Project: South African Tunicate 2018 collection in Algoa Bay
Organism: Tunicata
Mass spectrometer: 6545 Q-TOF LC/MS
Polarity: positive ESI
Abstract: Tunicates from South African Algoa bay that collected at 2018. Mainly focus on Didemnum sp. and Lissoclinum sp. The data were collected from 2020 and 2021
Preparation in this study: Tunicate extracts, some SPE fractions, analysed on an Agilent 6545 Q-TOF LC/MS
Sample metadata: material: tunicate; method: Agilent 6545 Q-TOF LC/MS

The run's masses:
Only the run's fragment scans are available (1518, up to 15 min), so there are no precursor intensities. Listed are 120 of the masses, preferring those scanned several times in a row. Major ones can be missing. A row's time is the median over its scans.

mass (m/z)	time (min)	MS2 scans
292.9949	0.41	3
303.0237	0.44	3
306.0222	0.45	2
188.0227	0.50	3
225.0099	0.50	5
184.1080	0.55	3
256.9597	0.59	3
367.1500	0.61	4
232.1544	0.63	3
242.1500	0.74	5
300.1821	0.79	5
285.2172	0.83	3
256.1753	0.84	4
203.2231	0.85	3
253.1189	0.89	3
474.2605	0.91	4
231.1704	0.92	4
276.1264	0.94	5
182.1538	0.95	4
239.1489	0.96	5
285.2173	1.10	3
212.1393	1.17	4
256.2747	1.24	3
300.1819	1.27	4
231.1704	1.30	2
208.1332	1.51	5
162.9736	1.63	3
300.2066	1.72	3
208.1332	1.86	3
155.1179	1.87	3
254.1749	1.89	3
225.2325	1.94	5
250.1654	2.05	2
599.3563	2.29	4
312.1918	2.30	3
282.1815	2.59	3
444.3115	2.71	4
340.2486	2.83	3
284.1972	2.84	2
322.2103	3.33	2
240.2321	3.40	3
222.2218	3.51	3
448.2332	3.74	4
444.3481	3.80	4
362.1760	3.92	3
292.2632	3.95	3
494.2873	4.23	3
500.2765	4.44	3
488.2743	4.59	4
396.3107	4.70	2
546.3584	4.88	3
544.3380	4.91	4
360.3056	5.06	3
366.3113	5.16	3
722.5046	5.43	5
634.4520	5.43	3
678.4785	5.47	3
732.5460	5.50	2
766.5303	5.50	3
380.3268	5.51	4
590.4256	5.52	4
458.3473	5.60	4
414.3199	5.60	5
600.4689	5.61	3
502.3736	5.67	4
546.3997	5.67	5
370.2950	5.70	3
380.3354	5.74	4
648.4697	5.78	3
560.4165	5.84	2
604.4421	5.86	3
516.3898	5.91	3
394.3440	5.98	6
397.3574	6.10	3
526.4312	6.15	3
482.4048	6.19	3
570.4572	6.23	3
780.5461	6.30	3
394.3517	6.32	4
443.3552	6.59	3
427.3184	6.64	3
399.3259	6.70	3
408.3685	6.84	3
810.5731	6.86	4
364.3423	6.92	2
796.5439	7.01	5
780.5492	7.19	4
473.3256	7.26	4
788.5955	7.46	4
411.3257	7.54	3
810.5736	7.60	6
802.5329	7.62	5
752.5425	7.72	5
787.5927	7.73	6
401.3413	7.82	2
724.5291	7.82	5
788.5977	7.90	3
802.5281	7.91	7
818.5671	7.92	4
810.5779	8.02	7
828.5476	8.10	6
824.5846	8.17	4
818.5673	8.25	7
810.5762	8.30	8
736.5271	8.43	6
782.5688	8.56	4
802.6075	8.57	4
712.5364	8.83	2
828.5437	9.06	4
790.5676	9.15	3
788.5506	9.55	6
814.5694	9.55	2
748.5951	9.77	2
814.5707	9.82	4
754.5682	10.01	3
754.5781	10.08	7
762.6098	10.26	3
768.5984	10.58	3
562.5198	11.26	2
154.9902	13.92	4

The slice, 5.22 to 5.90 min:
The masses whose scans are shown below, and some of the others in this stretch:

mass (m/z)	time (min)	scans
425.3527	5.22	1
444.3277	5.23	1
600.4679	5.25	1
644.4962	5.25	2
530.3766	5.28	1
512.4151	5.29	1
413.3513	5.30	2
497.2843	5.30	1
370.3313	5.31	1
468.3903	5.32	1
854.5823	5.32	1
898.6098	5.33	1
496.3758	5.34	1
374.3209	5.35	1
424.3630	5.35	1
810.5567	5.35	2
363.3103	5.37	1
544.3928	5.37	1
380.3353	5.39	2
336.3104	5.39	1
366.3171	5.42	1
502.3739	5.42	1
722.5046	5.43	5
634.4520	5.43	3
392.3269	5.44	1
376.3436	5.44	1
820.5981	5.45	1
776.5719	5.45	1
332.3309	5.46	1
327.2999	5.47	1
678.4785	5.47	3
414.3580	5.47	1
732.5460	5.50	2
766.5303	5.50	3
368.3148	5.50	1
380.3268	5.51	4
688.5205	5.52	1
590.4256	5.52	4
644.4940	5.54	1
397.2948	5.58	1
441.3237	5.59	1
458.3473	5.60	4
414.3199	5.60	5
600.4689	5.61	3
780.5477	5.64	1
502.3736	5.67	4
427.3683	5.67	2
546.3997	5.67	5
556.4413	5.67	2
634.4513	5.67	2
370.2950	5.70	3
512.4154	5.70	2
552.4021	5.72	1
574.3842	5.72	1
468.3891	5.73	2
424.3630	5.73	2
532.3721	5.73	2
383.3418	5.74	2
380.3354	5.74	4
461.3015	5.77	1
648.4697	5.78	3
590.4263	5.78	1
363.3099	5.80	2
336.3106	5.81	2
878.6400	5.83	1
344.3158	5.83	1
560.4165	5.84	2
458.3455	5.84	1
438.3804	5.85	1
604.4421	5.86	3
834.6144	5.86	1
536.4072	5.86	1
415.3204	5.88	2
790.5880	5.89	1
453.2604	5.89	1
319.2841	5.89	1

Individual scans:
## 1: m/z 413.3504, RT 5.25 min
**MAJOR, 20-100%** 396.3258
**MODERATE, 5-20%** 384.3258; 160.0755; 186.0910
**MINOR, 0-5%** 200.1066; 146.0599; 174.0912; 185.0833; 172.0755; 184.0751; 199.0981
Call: Ion formula C27H45N2O+; adduct and structure open.
Assigned peaks:
- 160.0755 = C10H10NO+
- 186.0910 = C12H12NO+
- 384.3258 = C26H42NO+ loss of CH3N
- 396.3258 = C27H42NO+ loss of NH3

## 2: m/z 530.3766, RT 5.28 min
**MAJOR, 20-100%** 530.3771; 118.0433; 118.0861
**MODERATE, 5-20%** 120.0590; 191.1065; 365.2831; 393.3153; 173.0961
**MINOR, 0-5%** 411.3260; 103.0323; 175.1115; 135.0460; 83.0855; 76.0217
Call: Fragments with one fitting formula: 118.0861 C5H12NO2+, 83.0855 C6H11+.

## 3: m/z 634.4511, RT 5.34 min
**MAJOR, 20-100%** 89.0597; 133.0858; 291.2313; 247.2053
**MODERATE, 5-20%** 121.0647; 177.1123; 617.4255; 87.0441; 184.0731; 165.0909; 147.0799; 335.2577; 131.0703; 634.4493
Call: Putatively Nonoxynol-9 (C33H60O10, [M+NH4]+): CCCCCCCCCc1ccc(OCCOCCOCCOCCOCCOCCOCCOCCOCCO)cc1. Compound class: Phenol ethers.
Assigned peaks:
- 87.0441 = C4H7O2+
- 89.0597 = C4H9O2+
- 121.0647 = C8H9O+
- 131.0703 = C6H11O3+
- 133.0858 = C6H13O3+
- 147.0799 = C10H11O+
- 165.0909 = C10H13O2+
- 177.1123 = C8H17O4+
- 247.2053 = C17H27O+
- 291.2313 = C19H31O2+
- 335.2577 = C21H35O3+
- 617.4255 = C33H61O10+ loss of NH3
- 634.4493 = C33H64NO10+ precursor

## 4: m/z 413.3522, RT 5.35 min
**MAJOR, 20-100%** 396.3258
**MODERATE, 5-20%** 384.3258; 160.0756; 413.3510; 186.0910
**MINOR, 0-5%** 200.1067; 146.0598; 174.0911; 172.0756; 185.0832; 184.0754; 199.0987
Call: Ion formula C27H45N2O+; adduct and structure open.
Assigned peaks:
- 160.0756 = C10H10NO+
- 186.0910 = C12H12NO+
- 200.1067 = C13H14NO+
- 384.3258 = C26H42NO+ loss of CH3N
- 396.3258 = C27H42NO+ loss of NH3
- 413.3510 = C27H45N2O+ precursor

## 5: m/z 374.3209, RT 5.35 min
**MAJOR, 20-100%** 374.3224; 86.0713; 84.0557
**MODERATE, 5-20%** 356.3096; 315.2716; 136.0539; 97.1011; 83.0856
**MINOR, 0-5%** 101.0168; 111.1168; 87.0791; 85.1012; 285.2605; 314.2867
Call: Candidate ion formulas, none certain: C20H44N3OS+, score 0.30. Precursor loses H2O to 356.3096. Fragments with one fitting formula: 111.1168 C8H15+, 97.1011 C7H13+, 86.0713 C3H8N3+, 83.0856 C6H11+.

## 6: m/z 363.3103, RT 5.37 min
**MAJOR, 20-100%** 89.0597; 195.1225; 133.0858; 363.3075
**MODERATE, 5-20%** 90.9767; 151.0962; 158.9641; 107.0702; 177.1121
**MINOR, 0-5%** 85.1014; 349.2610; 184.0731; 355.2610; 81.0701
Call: Ion C20H43O5+, likely [M+H]+ of C20H42O5; structure open.
Assigned peaks:
- 107.0702 = C4H11O3+
- 151.0962 = C6H15O4+
- 195.1225 = C8H19O5+ loss of C12H24
- 363.3075 = C20H43O5+ precursor

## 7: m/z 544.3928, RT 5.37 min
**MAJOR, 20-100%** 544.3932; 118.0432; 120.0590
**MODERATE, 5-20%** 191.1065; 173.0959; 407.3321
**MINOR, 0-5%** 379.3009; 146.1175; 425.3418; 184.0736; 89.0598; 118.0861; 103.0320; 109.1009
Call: Fragments with one fitting formula: 146.1175 C7H16NO2+, 118.0861 C5H12NO2+, 109.1009 C8H13+, 89.0598 C4H9O2+.

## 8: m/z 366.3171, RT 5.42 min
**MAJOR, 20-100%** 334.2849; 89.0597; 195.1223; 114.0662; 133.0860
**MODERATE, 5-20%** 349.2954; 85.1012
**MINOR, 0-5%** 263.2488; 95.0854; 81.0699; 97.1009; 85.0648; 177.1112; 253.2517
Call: Fragments with one fitting formula: 133.0860 C6H13O3+, 114.0662 C4H8N3O+, 89.0597 C4H9O2+, 85.1012 C6H13+. Often a marker: 133.0860 (polyethylene glycol unit), 89.0597 (polyethylene glycol unit); isomers are possible.

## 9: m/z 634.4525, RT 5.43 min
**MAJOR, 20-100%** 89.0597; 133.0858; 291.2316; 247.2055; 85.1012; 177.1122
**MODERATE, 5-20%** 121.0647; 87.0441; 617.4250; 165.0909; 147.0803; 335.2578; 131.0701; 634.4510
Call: [M+NH4]+ of Nonoxynol-9 (C33H60O10); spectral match. CCCCCCCCCc1ccc(OCCOCCOCCOCCOCCOCCOCCOCCOCCO)cc1. Class: Benzenoids / Phenol ethers.
Assigned peaks:
- 85.1012 = C6H13+
- 87.0441 = C4H7O2+
- 89.0597 = C4H9O2+
- 121.0647 = C8H9O+
- 131.0701 = C6H11O3+
- 133.0858 = C6H13O3+
- 147.0803 = C10H11O+
- 165.0909 = C10H13O2+
- 177.1122 = C8H17O4+
- 247.2055 = C17H27O+
- 291.2316 = C19H31O2+
- 335.2578 = C21H35O3+
- 617.4250 = C33H61O10+ loss of NH3
- 634.4510 = C33H64NO10+ precursor

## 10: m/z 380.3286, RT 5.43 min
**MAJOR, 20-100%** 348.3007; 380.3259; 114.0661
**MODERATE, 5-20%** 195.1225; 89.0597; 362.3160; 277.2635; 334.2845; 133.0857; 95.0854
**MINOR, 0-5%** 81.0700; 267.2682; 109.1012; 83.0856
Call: Ion formula C22H42N3O2+; adduct and structure open.
Assigned peaks:
- 81.0700 = C6H9+
- 95.0854 = C7H11+
- 114.0661 = C4H8N3O+
- 277.2635 = C18H33N2+ loss of C4H9NO2
- 334.2845 = C20H36N3O+ loss of C2H6O
- 348.3007 = C21H38N3O+ loss of CH4O
- 362.3160 = C22H40N3O+ loss of H2O
- 380.3259 = C22H42N3O2+ precursor

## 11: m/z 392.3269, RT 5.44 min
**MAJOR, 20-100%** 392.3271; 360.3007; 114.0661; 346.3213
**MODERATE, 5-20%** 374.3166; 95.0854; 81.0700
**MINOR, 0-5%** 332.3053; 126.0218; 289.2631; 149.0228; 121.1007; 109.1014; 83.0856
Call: Formula only (level 4): C23H41N3O2, [M+H]+.
Assigned peaks:
- 81.0700 = C6H9+
- 95.0854 = C7H11+
- 114.0661 = C4H8N3O+
- 332.3053 = C21H38N3+ loss of C2H4O2
- 346.3213 = C22H40N3+ loss of CH2O2
- 360.3007 = C22H38N3O+ loss of CH4O
- 374.3166 = C23H40N3O+ loss of H2O
- 392.3271 = C23H42N3O2+ precursor

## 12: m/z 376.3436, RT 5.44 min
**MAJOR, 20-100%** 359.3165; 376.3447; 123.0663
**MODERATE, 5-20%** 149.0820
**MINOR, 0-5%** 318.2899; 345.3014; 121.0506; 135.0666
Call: Best ion formula, uncertain: C22H42N5+.
Assigned peaks:
- 123.0663 = C5H7N4+
- 149.0820 = C7H9N4+
- 318.2899 = C20H36N3+ loss of C2H6N2
- 359.3165 = C22H39N4+ loss of NH3
- 376.3447 = C22H42N5+ precursor
Possible structures for C22H41N5 [M+H]+ (probability):
- CN=CCC1(C)CN(C)C(=NCCCC2NCC(C)CC=CC2C)NC1C, p=0.18
- none of these, p=0.82

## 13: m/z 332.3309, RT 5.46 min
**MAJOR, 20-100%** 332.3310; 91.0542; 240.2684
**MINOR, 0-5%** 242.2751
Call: [M]+ of C23H42N; a weak lead is Benzyl-dimethyl-tetradecylammonium, CCCCCCCCCCCCCC[N+](C)(C)Cc1ccccc1 or something close to it. Likely class: Benzene and substituted derivatives.
Assigned peaks:
- 91.0542 = C7H7+
- 240.2684 = C16H34N+ loss of C7H8
- 332.3310 = C23H42N+ precursor

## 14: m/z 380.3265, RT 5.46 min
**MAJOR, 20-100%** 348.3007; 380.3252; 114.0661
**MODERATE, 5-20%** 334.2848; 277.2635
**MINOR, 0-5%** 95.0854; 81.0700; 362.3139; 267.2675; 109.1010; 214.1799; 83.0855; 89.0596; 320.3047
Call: Ion formula C22H42N3O2+; adduct and structure open.
Assigned peaks:
- 95.0854 = C7H11+
- 114.0661 = C4H8N3O+
- 277.2635 = C18H33N2+ loss of C4H9NO2
- 334.2848 = C20H36N3O+ loss of C2H6O
- 348.3007 = C21H38N3O+ loss of CH4O
- 380.3252 = C22H42N3O2+ precursor

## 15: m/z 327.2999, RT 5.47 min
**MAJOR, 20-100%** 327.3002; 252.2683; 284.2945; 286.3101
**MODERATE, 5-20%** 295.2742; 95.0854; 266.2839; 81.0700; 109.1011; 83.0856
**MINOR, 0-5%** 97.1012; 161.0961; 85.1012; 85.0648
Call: Best ion formula, uncertain: C19H39N2O2+.
Assigned peaks:
- 81.0700 = C6H9+
- 83.0856 = C6H11+
- 85.1012 = C6H13+
- 95.0854 = C7H11+
- 97.1012 = C7H13+
- 109.1011 = C8H13+
- 161.0961 = C11H13O+
- 252.2683 = C17H34N+ loss of C2H5NO2
- 266.2839 = C18H36N+ loss of CH3NO2
- 284.2945 = C18H38NO+ loss of HNCO
- 295.2742 = C18H35N2O+ loss of CH4O
- 327.3002 = C19H39N2O2+ precursor
Possible structures for C19H38N2O2 [M+H]+ (probability):
- N-carbamoyloctadecanamide, CCCCCCCCCCCCCCCCCC(=O)NC(N)=O, p=0.10
- none of these, p=0.90

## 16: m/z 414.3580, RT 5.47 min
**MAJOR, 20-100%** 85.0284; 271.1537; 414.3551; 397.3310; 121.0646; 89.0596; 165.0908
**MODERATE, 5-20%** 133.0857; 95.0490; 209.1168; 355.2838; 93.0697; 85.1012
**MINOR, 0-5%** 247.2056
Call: acylcarnitine; CAR 17:0; C24H47NO4; [M+H]+.
Assigned peaks:
- 85.0284 = C4H5O2+
- 85.1012 = C6H13+
- 93.0697 = C7H9+
- 95.0490 = C6H7O+
- 121.0646 = C8H9O+
- 165.0908 = C10H13O2+
- 209.1168 = C12H17O3+
- 355.2838 = C21H39O4+ loss of C3H9N
- 397.3310 = C24H45O4+ loss of NH3
- 414.3551 = C24H48NO4+ precursor

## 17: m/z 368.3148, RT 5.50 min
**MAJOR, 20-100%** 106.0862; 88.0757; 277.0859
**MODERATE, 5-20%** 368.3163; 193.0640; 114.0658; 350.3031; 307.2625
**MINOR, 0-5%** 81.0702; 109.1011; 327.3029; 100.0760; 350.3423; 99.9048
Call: [M+H]+ of FA 18:2 amide of diethanolamine, C22H41NO3.
Assigned peaks:
- 81.0702 = C6H9+
- 88.0757 = C4H10NO+
- 106.0862 = C4H12NO2+
- 307.2625 = C20H35O2+ loss of C2H7NO
- 368.3163 = C22H42NO3+ precursor

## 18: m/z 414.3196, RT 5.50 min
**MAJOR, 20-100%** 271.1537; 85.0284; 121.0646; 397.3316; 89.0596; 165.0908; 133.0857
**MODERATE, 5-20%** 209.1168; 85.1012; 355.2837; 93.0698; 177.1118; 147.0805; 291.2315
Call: [M+H]+ of CAR 16:1;O, C23H43NO5 (rule-based lipid annotation).
Assigned peaks:
- 85.0284 = C4H5O2+
- 85.1012 = C6H13+
- 93.0698 = C7H9+
- 121.0646 = C8H9O+
- 147.0805 = C10H11O+
- 165.0908 = C10H13O2+
- 209.1168 = C12H17O3+
- 271.1537 = C14H23O5+ loss of C9H21N
- 355.2837 = C21H39O4+ loss of C2H5NO

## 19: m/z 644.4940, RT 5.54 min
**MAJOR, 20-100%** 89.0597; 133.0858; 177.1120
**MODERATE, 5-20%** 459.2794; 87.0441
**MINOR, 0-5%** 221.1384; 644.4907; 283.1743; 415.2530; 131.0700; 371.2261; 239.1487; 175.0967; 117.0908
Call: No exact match. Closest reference: Polidocanol, CCCCCCCCCCCCOCCOCCOCCOCCOCCOCCOCCOCCOCCO ([M+NH4]+ 600.4681), shifted by +44.0262 (+C2H4O). Likely C32H66O11, observed as [M+NH4]+. The scaffold is a hypothesis.
Assigned peaks:
- 87.0441 = C4H7O2+
- 89.0597 = C4H9O2+
- 117.0908 = C6H13O2+
- 131.0700 = C6H11O3+
- 133.0858 = C6H13O3+
- 175.0967 = C8H15O4+
- 177.1120 = C8H17O4+
- 221.1384 = C10H21O5+
- 239.1487 = C10H23O6+
- 283.1743 = C12H27O7+
- 371.2261 = C16H35O9+
- 415.2530 = C18H39O10+
- 459.2794 = C20H43O11+ loss of C12H27N
- 644.4907 = C32H70NO11+ precursor

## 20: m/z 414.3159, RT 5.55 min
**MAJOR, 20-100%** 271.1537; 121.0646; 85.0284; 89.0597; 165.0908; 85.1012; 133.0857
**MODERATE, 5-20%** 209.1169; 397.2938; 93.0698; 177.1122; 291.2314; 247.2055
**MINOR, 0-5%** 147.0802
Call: Fragments with one fitting formula: 133.0857 C6H13O3+, 121.0646 C8H9O+, 93.0698 C7H9+, 89.0597 C4H9O2+, 85.1012 C6H13+, 85.0284 C4H5O2+. Often a marker: 133.0857 (polyethylene glycol unit), 89.0597 (polyethylene glycol unit); isomers are possible.

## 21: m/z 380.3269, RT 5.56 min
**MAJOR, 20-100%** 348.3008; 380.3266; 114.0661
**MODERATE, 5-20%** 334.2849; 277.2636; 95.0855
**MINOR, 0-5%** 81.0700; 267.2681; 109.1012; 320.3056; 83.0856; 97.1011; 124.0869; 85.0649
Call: Ion formula C22H42N3O2+; adduct and structure open.
Assigned peaks:
- 81.0700 = C6H9+
- 95.0855 = C7H11+
- 114.0661 = C4H8N3O+
- 277.2636 = C18H33N2+ loss of C4H9NO2
- 334.2849 = C20H36N3O+ loss of C2H6O
- 348.3008 = C21H38N3O+ loss of CH4O
- 380.3266 = C22H42N3O2+ precursor

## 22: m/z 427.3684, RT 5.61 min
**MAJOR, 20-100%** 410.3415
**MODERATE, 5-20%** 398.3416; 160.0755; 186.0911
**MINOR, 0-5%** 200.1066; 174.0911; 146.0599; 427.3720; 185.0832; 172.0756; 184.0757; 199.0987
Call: Ion C28H47N2O+, likely [M+H]+ of C28H46N2O; structure open.
Assigned peaks:
- 160.0755 = C10H10NO+
- 186.0911 = C12H12NO+
- 398.3416 = C27H44NO+ loss of CH3N
- 410.3415 = C28H44NO+ loss of NH3
- 427.3720 = C28H47N2O+ precursor
Possible structures for C28H46N2O [M+H]+ (probability):
- CCCCCCCCCCCCCCCCCC1NCCc2c1[nH]c1ccc(O)cc21 (in silico), p=0.17
- none of these, p=0.83

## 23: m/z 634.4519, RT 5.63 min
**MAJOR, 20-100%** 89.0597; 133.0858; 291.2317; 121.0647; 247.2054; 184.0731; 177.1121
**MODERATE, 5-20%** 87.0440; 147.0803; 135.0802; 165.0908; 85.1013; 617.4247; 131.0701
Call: C33H60O10, seen as [M+NH4]+. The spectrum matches Nonoxynol-9, CCCCCCCCCc1ccc(OCCOCCOCCOCCOCCOCCOCCOCCOCCO)cc1 (MSI level 2). Class: Benzenoids > Phenol ethers.
Assigned peaks:
- 85.1013 = C6H13+
- 87.0440 = C4H7O2+
- 89.0597 = C4H9O2+
- 121.0647 = C8H9O+
- 131.0701 = C6H11O3+
- 133.0858 = C6H13O3+
- 135.0802 = C9H11O+
- 147.0803 = C10H11O+
- 165.0908 = C10H13O2+
- 177.1121 = C8H17O4+
- 247.2054 = C17H27O+
- 291.2317 = C19H31O2+
- 617.4247 = C33H61O10+ loss of NH3

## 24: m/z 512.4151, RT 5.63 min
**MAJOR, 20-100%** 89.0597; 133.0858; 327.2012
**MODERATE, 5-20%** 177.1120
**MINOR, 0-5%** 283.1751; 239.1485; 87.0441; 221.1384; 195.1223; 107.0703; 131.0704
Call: Ion C26H58NO8+, likely [M+NH4]+ of C26H54O8; structure open. Likely class: Organooxygen compounds.
Assigned peaks:
- 89.0597 = C4H9O2+
- 133.0858 = C6H13O3+
- 177.1120 = C8H17O4+
- 283.1751 = C12H27O7+
- 327.2012 = C14H31O8+ loss of C12H27N

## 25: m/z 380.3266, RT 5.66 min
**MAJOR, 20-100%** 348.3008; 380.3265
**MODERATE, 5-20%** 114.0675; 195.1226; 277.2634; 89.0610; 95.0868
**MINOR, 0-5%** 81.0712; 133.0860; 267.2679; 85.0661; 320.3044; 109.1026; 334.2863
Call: Ion formula C22H42N3O2+; adduct and structure open.
Assigned peaks:
- 277.2634 = C18H33N2+ loss of C4H9NO2
- 348.3008 = C21H38N3O+ loss of CH4O
- 380.3265 = C22H42N3O2+ precursor

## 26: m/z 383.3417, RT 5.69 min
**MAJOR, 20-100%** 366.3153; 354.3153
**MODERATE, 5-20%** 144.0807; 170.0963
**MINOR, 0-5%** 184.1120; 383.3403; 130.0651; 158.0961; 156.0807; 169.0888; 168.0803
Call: Ion C26H43N2+, likely [M+H]+ of C26H42N2; structure open.
Assigned peaks:
- 144.0807 = C10H10N+
- 170.0963 = C12H12N+
- 184.1120 = C13H14N+ loss of C13H29N
- 354.3153 = C25H40N+ loss of CH3N
- 366.3153 = C26H40N+ loss of NH3
- 383.3403 = C26H43N2+ precursor
Possible structures for C26H42N2 [M+H]+ (probability):
- 1-pentadecyl-2,3,4,9-tetrahydro-1H-pyrido[3,4-b]indole, CCCCCCCCCCCCCCCC1NCCc2c1[nH]c1ccccc21, p=0.50
- none of these, p=0.50

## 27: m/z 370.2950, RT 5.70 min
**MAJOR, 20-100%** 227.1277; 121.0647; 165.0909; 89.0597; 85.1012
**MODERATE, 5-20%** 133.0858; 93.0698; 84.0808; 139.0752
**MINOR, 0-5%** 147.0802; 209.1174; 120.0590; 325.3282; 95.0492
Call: Ion formula C21H40NO4+; adduct and structure open. Likely class: Phenol ethers.
Assigned peaks:
- 85.1012 = C6H13+
- 93.0698 = C7H9+
- 121.0647 = C8H9O+
- 139.0752 = C8H11O2+
- 147.0802 = C10H11O+
- 165.0909 = C10H13O2+
- 227.1277 = C12H19O4+ loss of C9H21N

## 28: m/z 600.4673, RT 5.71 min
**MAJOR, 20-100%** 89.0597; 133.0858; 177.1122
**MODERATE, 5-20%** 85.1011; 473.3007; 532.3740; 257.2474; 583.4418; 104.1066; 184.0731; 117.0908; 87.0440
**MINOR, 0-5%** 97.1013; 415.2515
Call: Ion formula C30H66NO10+; adduct and structure open. Likely class: Organooxygen compounds.
Assigned peaks:
- 85.1011 = C6H13+
- 87.0440 = C4H7O2+
- 89.0597 = C4H9O2+
- 97.1013 = C7H13+
- 117.0908 = C6H13O2+
- 133.0858 = C6H13O3+
- 177.1122 = C8H17O4+
- 257.2474 = C16H33O2+
- 415.2515 = C18H39O10+ loss of C12H27N
- 583.4418 = C30H63O10+ loss of NH3

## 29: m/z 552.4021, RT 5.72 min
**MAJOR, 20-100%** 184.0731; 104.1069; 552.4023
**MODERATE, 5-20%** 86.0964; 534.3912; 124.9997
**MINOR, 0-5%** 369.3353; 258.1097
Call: LPC 20:0, C28H58NO7P, [M+H]+; lysophosphatidylcholine by its class-specific fragments.
Assigned peaks:
- 86.0964 = C5H12N+
- 104.1069 = C5H14NO+
- 124.9997 = C2H6O4P+
- 184.0731 = C5H15NO4P+
- 534.3912 = C28H57NO6P+ loss of H2O
- 552.4023 = C28H59NO7P+ precursor

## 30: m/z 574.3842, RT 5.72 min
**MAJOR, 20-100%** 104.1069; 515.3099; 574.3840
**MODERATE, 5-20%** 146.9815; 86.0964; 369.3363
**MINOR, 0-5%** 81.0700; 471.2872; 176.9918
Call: Elutes with scan 29, and the two masses fit one molecule, C28H58NO7P, as [M+H]+ there and [M+Na]+ here. So this ion is probably C28H58NNaO7P+.
Assigned peaks:
- 86.0964 = C5H12N+
- 104.1069 = C5H14NO+
- 146.9815 = C2H5NaO4P+
- 369.3363 = C23H45O3+
- 515.3099 = C25H49NaO7P+ loss of C3H9N
- 574.3840 = C28H58NNaO7P+ precursor

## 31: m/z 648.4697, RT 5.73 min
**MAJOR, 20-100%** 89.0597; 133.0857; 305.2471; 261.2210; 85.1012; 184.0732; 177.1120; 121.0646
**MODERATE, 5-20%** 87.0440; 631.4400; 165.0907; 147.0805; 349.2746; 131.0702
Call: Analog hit: Nonoxynol-9 | CCCCCCCCCc1ccc(OCCOCCOCCOCCOCCOCCOCCOCCOCCO)cc1 | [M+NH4]+ | delta +14.0157 | +CH2. Ion C34H66NO10+, neutral C34H62O10. Likely change: one more CH2 (methylated form or homolog). Treat the relationship as a lead only.
Assigned peaks:
- 85.1012 = C6H13+
- 87.0440 = C4H7O2+
- 121.0646 = C8H9O+
- 131.0702 = C6H11O3+
- 147.0805 = C10H11O+
- 165.0907 = C10H13O2+
- 261.2210 = C18H29O+
- 305.2471 = C20H33O2+
- 349.2746 = C22H37O3+
- 631.4400 = C34H63O10+ loss of NH3

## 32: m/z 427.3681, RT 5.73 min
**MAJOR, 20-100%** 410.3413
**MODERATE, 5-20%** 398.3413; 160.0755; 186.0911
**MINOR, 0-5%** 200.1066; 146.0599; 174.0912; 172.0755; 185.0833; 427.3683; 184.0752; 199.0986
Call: Ion C28H47N2O+, likely [M+H]+ of C28H46N2O; structure open.
Assigned peaks:
- 160.0755 = C10H10NO+
- 186.0911 = C12H12NO+
- 398.3413 = C27H44NO+ loss of CH3N
- 410.3413 = C28H44NO+ loss of NH3
- 427.3683 = C28H47N2O+ precursor
Possible structures for C28H46N2O [M+H]+ (probability):
- CCCCCCCCCCCCCCCCCC1NCCc2c1[nH]c1ccc(O)cc21 (in silico), p=0.17
- none of these, p=0.83

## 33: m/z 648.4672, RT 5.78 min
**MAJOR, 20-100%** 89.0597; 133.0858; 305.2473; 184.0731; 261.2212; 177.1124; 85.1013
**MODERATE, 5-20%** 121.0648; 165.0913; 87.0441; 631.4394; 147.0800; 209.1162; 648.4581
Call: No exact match. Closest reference: Nonoxynol-9, CCCCCCCCCc1ccc(OCCOCCOCCOCCOCCOCCOCCOCCOCCO)cc1 ([M+NH4]+ 634.4525), shifted by +14.0157 (+CH2). Ion C34H66NO10+, neutral C34H62O10. Reads as one more CH2 (methylated form or homolog). Treat the relationship as a lead only.
Assigned peaks:
- 85.1013 = C6H13+
- 87.0441 = C4H7O2+
- 121.0648 = C8H9O+
- 147.0800 = C10H11O+
- 165.0913 = C10H13O2+
- 209.1162 = C12H17O3+
- 261.2212 = C18H29O+
- 305.2473 = C20H33O2+
- 631.4394 = C34H63O10+ loss of NH3

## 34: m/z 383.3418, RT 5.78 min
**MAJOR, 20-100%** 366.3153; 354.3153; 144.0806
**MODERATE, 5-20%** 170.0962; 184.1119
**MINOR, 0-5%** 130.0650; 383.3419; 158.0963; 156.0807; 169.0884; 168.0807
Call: Ion C26H43N2+, likely [M+H]+ of C26H42N2; structure open.
Assigned peaks:
- 144.0806 = C10H10N+
- 170.0962 = C12H12N+
- 184.1119 = C13H14N+ loss of C13H29N
- 354.3153 = C25H40N+ loss of CH3N
- 366.3153 = C26H40N+ loss of NH3
- 383.3419 = C26H43N2+ precursor
Possible structures for C26H42N2 [M+H]+ (probability):
- 1-pentadecyl-2,3,4,9-tetrahydro-1H-pyrido[3,4-b]indole, CCCCCCCCCCCCCCCC1NCCc2c1[nH]c1ccccc21, p=0.50
- none of these, p=0.50

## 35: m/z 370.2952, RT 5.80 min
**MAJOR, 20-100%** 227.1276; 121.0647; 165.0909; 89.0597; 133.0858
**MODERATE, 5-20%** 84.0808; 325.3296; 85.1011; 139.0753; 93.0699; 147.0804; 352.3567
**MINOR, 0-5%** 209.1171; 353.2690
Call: Ion C21H40NO4+, likely [M+NH4]+ of C21H36O4; structure open. Likely class: Phenol ethers.
Assigned peaks:
- 85.1011 = C6H13+
- 93.0699 = C7H9+
- 121.0647 = C8H9O+
- 139.0753 = C8H11O2+
- 147.0804 = C10H11O+
- 165.0909 = C10H13O2+
- 227.1276 = C12H19O4+ loss of C9H21N
- 353.2690 = C21H37O4+ loss of NH3
Possible structures for C21H36O4 [M+NH4]+ (probability):
- CCCCCCC(C)(C)c1ccc(OCCOCCOCCO)cc1, p=0.29
- none of these, p=0.71

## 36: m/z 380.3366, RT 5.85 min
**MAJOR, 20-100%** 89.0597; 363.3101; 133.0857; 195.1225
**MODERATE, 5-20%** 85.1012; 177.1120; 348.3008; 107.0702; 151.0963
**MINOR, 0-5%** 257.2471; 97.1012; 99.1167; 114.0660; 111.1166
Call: Likely 3,6,9,12-Tetraoxatetracosan-1-ol, CCCCCCCCCCCCOCCOCCOCCOCCO or a close isomer (C20H42O5, [M+NH4]+). Likely class: Organooxygen compounds.
Assigned peaks:
- 85.1012 = C6H13+
- 107.0702 = C4H11O3+
- 151.0963 = C6H15O4+
- 195.1225 = C8H19O5+ loss of C12H27N
- 363.3101 = C20H43O5+ loss of NH3

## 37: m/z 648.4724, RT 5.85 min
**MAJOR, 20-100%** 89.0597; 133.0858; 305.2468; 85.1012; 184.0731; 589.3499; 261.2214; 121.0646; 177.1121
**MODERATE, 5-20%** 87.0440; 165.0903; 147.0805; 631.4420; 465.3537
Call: Ion C34H66NO10+, likely [M+NH4]+ of C34H62O10; structure open.
Assigned peaks:
- 85.1012 = C6H13+
- 87.0440 = C4H7O2+
- 121.0646 = C8H9O+
- 147.0805 = C10H11O+
- 165.0903 = C10H13O2+
- 261.2214 = C18H29O+
- 305.2468 = C20H33O2+
- 631.4420 = C34H63O10+ loss of NH3
Possible structures for C34H62O10 [M+NH4]+ (probability):
- CCCCCCCCCCc1ccc(OCCOCCOCCOCCOCCOCCOCCOCCOCCO)cc1 (in silico), p=0.16
- none of these, p=0.84

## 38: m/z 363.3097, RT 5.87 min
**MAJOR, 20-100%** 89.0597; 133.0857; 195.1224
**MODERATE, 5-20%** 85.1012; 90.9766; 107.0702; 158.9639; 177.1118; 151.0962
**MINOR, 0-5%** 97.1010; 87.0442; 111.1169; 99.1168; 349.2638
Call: Comes out with scan 36, and the two masses fit one molecule, C20H42O5, as [M+NH4]+ there and [M+H]+ here. The ion is then C20H43O5+.
Assigned peaks:
- 85.1012 = C6H13+
- 107.0702 = C4H11O3+
- 151.0962 = C6H15O4+
- 195.1224 = C8H19O5+ loss of C12H24

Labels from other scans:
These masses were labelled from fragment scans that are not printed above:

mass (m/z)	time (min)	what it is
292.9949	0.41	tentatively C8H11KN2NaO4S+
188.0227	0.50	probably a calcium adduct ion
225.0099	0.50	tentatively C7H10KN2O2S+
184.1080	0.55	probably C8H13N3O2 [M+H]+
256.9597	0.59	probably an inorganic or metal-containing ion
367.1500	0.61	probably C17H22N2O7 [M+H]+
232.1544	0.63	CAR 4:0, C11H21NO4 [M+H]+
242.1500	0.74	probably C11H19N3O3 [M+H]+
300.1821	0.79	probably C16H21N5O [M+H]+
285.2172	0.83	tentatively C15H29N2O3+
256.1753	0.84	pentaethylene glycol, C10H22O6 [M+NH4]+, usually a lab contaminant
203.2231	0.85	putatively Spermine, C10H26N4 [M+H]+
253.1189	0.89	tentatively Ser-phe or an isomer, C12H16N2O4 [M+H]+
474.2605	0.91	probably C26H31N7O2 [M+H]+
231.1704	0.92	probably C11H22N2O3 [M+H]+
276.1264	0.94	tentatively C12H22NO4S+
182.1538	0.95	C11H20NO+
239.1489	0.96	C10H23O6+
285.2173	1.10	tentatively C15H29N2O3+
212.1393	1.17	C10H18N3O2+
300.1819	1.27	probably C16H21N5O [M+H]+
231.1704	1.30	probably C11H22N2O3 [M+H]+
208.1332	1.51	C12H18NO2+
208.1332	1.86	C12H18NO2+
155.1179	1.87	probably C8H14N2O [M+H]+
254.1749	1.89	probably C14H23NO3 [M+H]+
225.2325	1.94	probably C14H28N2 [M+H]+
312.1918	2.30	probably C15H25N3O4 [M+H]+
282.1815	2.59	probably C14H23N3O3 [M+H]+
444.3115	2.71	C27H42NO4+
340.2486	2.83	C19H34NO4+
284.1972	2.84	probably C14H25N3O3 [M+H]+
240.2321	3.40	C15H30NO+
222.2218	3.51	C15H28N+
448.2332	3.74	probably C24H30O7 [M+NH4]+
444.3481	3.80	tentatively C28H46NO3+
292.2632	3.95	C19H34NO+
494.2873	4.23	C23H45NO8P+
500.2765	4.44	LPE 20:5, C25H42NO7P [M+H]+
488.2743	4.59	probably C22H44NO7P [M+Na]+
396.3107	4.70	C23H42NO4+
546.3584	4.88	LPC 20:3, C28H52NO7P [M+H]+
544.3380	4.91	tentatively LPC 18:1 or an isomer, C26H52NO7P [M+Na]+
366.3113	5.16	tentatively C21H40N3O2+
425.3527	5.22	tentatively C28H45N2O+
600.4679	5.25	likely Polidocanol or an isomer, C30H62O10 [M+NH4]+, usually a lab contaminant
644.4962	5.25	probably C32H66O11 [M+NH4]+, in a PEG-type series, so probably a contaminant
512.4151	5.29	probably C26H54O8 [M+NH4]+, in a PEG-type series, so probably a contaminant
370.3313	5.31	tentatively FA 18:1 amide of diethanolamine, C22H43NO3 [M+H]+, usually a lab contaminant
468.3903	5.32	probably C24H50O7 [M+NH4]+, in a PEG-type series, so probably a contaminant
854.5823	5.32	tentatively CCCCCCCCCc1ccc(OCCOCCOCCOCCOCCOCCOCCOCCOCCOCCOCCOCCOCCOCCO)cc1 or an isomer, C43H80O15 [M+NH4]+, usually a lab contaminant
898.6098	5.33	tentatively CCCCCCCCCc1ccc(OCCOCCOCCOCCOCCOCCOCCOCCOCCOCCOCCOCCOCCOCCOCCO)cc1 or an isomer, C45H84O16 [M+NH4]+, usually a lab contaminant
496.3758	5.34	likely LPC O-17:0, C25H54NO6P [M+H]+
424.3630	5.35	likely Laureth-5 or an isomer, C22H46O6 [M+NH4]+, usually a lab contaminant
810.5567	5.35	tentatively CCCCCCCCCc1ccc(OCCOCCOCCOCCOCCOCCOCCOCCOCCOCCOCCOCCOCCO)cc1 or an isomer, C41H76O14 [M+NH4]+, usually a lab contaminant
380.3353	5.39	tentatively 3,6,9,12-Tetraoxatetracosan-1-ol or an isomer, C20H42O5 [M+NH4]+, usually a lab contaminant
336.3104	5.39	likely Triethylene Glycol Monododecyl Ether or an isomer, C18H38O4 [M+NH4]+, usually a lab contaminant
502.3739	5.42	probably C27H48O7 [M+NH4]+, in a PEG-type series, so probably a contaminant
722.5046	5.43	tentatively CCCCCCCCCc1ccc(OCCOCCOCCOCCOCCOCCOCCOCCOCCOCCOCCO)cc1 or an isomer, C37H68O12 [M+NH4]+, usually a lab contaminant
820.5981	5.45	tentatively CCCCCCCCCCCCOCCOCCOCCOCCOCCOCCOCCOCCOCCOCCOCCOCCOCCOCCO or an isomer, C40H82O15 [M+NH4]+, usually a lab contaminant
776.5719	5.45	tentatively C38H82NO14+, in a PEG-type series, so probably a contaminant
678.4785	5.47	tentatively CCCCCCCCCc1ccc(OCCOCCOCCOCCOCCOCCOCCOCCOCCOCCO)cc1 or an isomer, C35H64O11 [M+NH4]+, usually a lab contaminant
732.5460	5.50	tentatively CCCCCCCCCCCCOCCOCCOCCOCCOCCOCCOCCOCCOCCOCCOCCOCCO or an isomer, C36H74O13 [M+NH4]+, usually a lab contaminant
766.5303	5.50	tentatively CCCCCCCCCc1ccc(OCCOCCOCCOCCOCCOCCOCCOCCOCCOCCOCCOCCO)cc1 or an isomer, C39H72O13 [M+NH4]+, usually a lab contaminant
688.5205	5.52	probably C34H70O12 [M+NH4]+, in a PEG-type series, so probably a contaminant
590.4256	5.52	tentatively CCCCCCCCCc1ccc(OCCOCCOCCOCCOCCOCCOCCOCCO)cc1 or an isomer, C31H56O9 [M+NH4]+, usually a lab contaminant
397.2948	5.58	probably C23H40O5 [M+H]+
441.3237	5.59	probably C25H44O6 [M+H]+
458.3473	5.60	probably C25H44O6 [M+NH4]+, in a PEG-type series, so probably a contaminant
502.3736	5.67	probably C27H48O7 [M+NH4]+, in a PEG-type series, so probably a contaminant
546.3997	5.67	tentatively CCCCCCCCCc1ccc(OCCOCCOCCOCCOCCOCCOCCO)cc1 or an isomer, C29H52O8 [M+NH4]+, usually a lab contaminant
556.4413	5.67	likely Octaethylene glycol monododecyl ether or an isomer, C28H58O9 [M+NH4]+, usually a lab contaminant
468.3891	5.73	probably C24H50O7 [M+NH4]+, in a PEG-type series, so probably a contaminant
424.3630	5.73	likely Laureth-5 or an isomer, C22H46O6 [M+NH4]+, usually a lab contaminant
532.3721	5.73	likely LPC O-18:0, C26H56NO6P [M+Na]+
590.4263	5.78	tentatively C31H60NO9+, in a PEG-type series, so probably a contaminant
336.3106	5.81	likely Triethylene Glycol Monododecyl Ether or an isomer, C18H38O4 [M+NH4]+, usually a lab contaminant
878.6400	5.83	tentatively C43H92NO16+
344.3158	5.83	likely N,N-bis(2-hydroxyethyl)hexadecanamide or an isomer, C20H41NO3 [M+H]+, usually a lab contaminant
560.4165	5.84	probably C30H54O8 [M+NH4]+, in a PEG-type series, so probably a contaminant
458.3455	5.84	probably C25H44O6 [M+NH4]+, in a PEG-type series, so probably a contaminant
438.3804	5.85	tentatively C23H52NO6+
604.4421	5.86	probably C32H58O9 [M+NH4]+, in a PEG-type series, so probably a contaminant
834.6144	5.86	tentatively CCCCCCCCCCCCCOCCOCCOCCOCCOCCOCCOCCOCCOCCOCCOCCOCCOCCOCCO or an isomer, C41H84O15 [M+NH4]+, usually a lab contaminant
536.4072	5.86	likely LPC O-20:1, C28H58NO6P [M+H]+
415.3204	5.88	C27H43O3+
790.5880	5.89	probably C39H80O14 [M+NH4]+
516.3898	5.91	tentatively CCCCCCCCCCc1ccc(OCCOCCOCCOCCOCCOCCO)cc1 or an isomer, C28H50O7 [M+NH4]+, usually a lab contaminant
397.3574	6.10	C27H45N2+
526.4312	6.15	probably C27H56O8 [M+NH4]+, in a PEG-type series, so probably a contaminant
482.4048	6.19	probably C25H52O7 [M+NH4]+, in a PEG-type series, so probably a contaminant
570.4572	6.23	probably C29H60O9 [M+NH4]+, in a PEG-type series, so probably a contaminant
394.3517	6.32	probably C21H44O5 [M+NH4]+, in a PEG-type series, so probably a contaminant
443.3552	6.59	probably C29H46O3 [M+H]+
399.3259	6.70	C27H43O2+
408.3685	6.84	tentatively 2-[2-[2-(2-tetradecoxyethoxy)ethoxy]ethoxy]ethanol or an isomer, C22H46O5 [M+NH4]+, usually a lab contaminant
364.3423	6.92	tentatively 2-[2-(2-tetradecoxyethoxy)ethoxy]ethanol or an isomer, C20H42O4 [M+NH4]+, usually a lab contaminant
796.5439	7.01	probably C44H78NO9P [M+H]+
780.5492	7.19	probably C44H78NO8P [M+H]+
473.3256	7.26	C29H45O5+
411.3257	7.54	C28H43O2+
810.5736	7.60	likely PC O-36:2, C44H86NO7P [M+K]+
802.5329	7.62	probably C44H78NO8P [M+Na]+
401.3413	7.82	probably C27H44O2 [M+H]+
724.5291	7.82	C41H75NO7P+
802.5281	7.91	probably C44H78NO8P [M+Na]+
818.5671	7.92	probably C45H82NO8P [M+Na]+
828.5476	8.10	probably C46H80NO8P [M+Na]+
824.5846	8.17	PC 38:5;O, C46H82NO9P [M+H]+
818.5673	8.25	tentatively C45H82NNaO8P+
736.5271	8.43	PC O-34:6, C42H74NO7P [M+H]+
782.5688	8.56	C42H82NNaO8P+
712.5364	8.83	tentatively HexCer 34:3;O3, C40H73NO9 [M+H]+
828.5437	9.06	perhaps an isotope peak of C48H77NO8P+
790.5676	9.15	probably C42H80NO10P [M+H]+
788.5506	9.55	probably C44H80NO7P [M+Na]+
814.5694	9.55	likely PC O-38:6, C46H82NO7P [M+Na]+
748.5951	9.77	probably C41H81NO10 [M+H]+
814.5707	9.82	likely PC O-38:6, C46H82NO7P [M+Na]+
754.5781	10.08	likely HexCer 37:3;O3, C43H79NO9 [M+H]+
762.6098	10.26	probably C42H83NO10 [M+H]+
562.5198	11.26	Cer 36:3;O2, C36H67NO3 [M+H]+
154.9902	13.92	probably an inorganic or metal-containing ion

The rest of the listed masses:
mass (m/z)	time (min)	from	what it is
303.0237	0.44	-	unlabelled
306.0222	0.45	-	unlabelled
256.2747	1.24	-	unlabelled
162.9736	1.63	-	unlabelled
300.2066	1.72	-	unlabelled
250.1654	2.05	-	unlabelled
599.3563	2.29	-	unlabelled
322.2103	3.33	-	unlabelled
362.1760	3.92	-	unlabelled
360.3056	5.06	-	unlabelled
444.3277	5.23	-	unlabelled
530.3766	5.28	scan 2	unlabelled
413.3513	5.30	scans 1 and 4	C27H45N2O+
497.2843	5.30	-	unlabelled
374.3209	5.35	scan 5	unlabelled
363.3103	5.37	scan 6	probably C20H42O5 [M+H]+
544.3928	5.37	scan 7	unlabelled
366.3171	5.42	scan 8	unlabelled
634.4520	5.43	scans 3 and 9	putatively Nonoxynol-9, C33H60O10 [M+NH4]+, usually a lab contaminant
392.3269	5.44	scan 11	probably C23H41N3O2 [M+H]+
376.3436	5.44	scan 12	tentatively C22H42N5+
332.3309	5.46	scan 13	tentatively Benzyl-dimethyl-tetradecylammonium or an isomer, C23H42N [M]+, usually a lab contaminant
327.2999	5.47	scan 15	tentatively C19H39N2O2+
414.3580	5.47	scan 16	CAR 17:0, C24H47NO4 [M+H]+
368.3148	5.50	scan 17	FA 18:2 amide of diethanolamine, C22H41NO3 [M+H]+, usually a lab contaminant
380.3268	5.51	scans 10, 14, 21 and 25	C22H42N3O2+
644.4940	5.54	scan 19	probably C32H66O11 [M+NH4]+, in a PEG-type series, so probably a contaminant
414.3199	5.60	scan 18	CAR 16:1;O, C23H43NO5 [M+H]+, though it lies in a PEG-type series
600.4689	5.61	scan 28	C30H66NO10+, in a PEG-type series, so probably a contaminant
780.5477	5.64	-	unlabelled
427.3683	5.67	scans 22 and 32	probably C28H46N2O [M+H]+
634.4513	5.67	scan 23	putatively Nonoxynol-9, C33H60O10 [M+NH4]+, usually a lab contaminant
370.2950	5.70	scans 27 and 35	probably C21H36O4 [M+NH4]+, in a PEG-type series, so probably a contaminant
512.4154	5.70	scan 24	probably C26H54O8 [M+NH4]+, in a PEG-type series, so probably a contaminant
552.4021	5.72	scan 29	LPC 20:0, C28H58NO7P [M+H]+
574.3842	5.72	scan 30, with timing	probably [M+Na]+ of the molecule that gives 552.4021 (LPC 20:0)
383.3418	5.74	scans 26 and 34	probably C26H42N2 [M+H]+
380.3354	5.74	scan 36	likely 3,6,9,12-Tetraoxatetracosan-1-ol or an isomer, C20H42O5 [M+NH4]+, usually a lab contaminant
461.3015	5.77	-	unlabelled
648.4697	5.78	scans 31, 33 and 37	probably C34H62O10 [M+NH4]+, in a PEG-type series, so probably a contaminant
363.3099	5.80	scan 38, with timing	probably [M+H]+ of the molecule that gives 380.3354 (likely 3,6,9,12-Tetraoxatetracosan-1-ol or an isomer), usually a lab contaminant
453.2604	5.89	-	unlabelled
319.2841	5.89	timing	probably [M+H]+ of the molecule that gives 336.3106 (likely Triethylene Glycol Monododecyl Ether or an isomer), usually a lab contaminant
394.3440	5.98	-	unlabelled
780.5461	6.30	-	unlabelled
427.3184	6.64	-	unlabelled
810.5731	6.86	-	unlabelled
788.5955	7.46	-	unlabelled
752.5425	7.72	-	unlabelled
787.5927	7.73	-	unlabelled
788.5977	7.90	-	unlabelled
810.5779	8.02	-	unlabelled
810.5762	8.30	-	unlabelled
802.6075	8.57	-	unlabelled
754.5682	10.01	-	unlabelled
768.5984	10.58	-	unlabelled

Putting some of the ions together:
- At 5.72 min, 2 masses probably come from one molecule, LPC 20:0 (C28H58NO7P): 552.4021 [M+H]+ and 574.3842 [M+Na]+.
- At 5.74 min, 2 masses probably come from one molecule, likely 3,6,9,12-Tetraoxatetracosan-1-ol or an isomer (C20H42O5), usually a lab contaminant: 380.3354 [M+NH4]+ and 363.3099 [M+H]+.
- At 5.81 min, 2 masses probably come from one molecule, likely Triethylene Glycol Monododecyl Ether or an isomer (C18H38O4), usually a lab contaminant: 336.3106 [M+NH4]+ and 319.2841 [M+H]+.